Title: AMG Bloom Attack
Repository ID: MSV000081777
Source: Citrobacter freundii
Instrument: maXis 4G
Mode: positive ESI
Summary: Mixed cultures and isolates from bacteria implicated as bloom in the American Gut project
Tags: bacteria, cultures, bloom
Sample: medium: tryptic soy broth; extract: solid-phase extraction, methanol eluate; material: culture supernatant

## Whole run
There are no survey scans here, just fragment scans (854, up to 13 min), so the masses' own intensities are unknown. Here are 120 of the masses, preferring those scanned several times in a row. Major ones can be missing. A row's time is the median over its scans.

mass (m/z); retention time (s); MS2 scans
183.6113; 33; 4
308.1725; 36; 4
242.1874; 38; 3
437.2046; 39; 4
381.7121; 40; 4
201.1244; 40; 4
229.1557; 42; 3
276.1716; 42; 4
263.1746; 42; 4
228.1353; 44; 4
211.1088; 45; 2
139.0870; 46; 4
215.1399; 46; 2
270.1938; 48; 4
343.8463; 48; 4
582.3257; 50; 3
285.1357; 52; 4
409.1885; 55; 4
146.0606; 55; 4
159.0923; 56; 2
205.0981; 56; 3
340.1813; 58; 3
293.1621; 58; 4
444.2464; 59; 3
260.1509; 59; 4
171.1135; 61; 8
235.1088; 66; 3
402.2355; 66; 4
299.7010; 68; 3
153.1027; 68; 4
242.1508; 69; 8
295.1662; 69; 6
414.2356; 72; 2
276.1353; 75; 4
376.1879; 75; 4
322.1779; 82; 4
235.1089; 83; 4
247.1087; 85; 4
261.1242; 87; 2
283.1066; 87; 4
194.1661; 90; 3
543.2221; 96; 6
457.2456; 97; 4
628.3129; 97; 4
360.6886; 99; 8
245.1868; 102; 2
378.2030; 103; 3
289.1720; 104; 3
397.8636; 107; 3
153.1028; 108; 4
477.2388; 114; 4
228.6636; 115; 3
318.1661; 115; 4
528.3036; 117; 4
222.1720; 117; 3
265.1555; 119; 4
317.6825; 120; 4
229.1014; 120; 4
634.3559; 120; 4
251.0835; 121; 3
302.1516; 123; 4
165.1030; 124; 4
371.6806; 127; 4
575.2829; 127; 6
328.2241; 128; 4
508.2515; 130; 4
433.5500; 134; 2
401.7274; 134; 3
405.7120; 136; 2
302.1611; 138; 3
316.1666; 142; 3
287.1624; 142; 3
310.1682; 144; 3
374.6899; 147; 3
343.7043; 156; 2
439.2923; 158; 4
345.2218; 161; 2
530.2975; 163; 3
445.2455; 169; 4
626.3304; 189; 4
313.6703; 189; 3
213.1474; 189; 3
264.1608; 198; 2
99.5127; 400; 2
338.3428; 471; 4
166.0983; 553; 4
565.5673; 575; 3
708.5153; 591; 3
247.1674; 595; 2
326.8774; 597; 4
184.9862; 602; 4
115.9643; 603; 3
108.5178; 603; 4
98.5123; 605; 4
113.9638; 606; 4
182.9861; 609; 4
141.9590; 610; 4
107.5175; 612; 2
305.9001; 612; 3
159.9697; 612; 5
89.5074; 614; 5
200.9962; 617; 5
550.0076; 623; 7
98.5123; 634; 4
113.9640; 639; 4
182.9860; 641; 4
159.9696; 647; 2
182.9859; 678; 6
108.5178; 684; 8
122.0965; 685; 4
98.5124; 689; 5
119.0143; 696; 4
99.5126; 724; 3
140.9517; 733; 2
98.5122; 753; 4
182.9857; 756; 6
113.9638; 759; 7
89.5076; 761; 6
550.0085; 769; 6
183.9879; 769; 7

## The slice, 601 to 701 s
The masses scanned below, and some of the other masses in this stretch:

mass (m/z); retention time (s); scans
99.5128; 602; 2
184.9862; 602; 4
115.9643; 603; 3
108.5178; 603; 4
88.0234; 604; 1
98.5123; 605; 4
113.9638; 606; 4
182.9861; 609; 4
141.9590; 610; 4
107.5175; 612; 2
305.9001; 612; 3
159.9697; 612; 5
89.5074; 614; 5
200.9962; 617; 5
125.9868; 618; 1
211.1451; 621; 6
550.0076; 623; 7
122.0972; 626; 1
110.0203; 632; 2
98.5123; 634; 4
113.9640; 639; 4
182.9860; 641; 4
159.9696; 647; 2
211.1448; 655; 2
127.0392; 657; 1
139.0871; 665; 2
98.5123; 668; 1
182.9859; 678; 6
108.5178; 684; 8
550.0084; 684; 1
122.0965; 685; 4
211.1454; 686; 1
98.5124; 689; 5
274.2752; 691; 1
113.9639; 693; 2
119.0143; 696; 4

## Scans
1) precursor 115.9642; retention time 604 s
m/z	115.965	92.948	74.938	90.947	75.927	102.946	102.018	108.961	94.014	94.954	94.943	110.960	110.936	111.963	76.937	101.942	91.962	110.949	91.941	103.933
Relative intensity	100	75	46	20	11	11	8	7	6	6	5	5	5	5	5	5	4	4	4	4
Reads as inorganic or metal-containing ion.

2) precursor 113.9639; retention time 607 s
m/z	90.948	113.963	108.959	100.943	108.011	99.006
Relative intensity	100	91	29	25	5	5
Reads as inorganic or metal-containing ion.

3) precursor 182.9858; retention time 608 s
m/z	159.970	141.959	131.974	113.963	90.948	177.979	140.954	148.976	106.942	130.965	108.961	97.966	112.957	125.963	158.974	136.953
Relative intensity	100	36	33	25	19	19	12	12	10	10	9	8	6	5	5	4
Reads as inorganic or metal-containing ion.

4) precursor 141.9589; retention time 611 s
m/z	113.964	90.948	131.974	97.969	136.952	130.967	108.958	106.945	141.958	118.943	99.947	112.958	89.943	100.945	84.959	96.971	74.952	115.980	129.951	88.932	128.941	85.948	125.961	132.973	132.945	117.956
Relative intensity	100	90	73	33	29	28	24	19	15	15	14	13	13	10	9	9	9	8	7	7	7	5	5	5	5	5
Reads as inorganic or metal-containing ion.

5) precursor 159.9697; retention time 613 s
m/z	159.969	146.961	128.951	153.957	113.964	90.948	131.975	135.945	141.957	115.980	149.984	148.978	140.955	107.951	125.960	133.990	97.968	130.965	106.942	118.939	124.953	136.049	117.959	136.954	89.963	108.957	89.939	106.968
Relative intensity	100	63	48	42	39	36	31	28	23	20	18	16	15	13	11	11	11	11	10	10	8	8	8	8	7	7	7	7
Reads as inorganic or metal-containing ion.

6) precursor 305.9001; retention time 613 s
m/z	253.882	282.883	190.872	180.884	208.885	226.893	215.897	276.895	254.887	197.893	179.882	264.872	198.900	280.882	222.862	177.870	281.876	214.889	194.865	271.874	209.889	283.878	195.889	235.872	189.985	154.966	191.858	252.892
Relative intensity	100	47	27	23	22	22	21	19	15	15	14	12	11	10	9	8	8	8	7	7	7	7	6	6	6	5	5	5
Reads as inorganic or metal-containing ion.

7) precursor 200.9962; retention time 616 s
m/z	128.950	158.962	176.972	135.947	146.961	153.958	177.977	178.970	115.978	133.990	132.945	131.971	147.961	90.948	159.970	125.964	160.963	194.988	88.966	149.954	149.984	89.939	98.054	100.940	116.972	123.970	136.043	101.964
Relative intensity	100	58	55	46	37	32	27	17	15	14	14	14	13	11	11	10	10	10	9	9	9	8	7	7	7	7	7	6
Reads as inorganic or metal-containing ion.

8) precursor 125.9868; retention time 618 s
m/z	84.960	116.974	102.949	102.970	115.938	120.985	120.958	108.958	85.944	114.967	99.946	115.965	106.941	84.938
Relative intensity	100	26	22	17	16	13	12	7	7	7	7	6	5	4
Reads as inorganic or metal-containing ion.

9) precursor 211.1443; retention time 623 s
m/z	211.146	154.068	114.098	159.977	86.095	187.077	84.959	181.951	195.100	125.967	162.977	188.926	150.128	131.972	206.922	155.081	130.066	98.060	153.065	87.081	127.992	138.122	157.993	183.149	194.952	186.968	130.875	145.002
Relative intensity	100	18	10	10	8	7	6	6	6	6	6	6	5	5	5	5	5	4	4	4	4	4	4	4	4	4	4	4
Ion formula probably C11H19N2O2+. A better scan would help confirm this.

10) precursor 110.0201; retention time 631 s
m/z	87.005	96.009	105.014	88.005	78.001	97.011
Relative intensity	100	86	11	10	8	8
Reads as inorganic or metal-containing ion. A better scan would help confirm this.

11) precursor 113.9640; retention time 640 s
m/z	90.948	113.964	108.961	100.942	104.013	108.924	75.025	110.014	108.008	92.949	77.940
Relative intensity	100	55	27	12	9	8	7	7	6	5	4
Probably not a sample metabolite as such: iron adduct ion, FeC2H4NO+.

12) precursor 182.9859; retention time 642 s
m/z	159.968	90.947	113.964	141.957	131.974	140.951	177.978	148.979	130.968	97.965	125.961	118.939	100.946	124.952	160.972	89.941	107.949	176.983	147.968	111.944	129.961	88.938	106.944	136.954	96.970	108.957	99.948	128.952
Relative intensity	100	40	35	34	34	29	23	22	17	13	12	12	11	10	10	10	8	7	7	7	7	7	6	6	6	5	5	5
Reads as inorganic or metal-containing ion.

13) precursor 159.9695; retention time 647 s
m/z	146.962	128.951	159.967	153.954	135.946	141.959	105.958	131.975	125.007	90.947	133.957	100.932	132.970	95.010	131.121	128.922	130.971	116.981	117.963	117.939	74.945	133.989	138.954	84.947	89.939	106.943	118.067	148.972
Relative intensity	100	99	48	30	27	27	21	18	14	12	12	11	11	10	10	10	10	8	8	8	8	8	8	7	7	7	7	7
Reads as inorganic or metal-containing ion. A better scan would help confirm this.

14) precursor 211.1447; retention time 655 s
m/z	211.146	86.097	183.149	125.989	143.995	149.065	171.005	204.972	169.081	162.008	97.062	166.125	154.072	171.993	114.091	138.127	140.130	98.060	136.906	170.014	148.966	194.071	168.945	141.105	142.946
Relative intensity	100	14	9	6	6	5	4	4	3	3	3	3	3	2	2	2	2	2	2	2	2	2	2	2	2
C11H19N2O2+; most likely C11H18N2O2 as [M+H]+. No structure assigned.

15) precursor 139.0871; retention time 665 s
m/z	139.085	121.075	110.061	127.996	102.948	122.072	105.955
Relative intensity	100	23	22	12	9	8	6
C7H11N2O+; most likely C7H10N2O as [M+H]+. No structure assigned.
Peak formulas, by exact mass:
110.061: C6H8NO+ (CH3N lost)
121.075: C7H9N2+ (H2O lost)
139.085: C7H11N2O+ (precursor)
Chance of each structure for C7H10N2O [M+H]+:
2,3,3a,5-tetrahydro-1H-oxepino[3,2-c]pyrazole, C1=CCOC2CNNC2=C1, p=0.09
2,3,3a,4-tetrahydro-1H-indazol-4-ol, OC1C=CC=C2NNCC21, p=0.06
1,2,3,3a,4,7a-hexahydroindazol-7-one, O=C1C=CCC2CNNC12, p=0.05
2-(pyridin-2-ylamino)ethanol, OCCNc1ccccn1, p=0.03
none of these, p=0.77

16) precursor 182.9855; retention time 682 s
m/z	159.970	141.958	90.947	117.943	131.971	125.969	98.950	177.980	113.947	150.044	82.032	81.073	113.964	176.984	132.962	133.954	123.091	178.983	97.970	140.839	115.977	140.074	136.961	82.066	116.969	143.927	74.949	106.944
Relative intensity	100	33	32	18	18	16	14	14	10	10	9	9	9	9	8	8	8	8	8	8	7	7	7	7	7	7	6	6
Reads as inorganic or metal-containing ion. A better scan would help confirm this.

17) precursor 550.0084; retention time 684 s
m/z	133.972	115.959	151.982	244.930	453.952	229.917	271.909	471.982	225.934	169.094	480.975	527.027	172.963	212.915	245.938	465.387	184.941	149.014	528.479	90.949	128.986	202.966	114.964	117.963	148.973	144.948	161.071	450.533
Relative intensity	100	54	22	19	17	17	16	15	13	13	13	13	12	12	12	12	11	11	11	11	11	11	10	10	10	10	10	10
Reads as inorganic or metal-containing ion. A better scan would help confirm this.

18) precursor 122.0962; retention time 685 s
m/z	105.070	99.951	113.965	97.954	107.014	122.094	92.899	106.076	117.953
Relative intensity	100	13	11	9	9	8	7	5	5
Composition C8H12N+; not identified further. Class: Benzene and substituted derivatives. A better scan would help confirm this.
Peak formulas, by exact mass:
105.070: C8H9+ (NH3 lost)

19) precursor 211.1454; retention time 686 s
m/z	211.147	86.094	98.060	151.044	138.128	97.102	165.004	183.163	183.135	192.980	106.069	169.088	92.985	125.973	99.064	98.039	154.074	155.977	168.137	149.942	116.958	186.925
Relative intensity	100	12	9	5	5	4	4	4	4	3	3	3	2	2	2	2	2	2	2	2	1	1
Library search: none. Formula: undetermined. Small ions: 138.128 C9H16N+, 97.102 C7H13+.

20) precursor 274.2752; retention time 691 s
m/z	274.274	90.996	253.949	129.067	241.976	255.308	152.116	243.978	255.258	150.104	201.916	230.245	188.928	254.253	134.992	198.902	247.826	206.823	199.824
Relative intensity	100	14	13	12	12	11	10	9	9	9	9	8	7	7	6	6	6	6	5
Ion formula probably C16H36NO2+. A better scan would help confirm this.

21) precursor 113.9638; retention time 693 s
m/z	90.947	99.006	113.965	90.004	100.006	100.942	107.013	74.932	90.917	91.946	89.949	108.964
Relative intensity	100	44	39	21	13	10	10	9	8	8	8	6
Probably not a sample metabolite as such: iron adduct ion, FeC2H4NO+. A better scan would help confirm this.

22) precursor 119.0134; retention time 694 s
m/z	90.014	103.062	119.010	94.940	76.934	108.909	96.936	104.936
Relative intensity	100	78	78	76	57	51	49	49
Reads as inorganic or metal-containing ion. A better scan would help confirm this.

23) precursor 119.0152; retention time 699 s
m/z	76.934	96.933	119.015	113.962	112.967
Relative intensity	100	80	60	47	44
Reads as inorganic or metal-containing ion. A better scan would help confirm this.

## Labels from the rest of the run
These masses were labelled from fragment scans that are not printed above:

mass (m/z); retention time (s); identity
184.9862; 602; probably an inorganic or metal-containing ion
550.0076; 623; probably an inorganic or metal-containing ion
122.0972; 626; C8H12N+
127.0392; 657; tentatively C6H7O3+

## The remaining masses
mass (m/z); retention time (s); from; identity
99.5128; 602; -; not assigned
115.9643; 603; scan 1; probably an inorganic or metal-containing ion
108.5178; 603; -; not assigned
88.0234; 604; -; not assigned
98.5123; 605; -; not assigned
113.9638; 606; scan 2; probably an inorganic or metal-containing ion
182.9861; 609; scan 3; probably an inorganic or metal-containing ion
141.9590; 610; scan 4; probably an inorganic or metal-containing ion
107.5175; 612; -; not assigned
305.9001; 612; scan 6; probably an inorganic or metal-containing ion
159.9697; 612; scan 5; probably an inorganic or metal-containing ion
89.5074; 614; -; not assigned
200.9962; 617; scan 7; probably an inorganic or metal-containing ion
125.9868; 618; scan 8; probably an inorganic or metal-containing ion
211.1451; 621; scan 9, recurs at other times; tentatively C11H19N2O2+ (perhaps background, or a peak's tail)
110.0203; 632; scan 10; probably an inorganic or metal-containing ion
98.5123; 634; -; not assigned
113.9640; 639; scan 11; probably an iron adduct ion
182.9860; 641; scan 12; probably an inorganic or metal-containing ion
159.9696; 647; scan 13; probably an inorganic or metal-containing ion
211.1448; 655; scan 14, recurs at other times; probably C11H18N2O2 [M+H]+ (perhaps background, or a peak's tail)
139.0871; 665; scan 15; probably C7H10N2O [M+H]+
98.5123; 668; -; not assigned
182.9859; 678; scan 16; probably an inorganic or metal-containing ion
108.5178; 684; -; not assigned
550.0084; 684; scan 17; probably an inorganic or metal-containing ion
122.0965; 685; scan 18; probably C8H12N+
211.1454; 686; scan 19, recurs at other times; not assigned (perhaps background, or a peak's tail)
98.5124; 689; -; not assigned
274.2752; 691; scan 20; tentatively C16H36NO2+
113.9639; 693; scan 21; probably an iron adduct ion
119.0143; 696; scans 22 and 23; probably an inorganic or metal-containing ion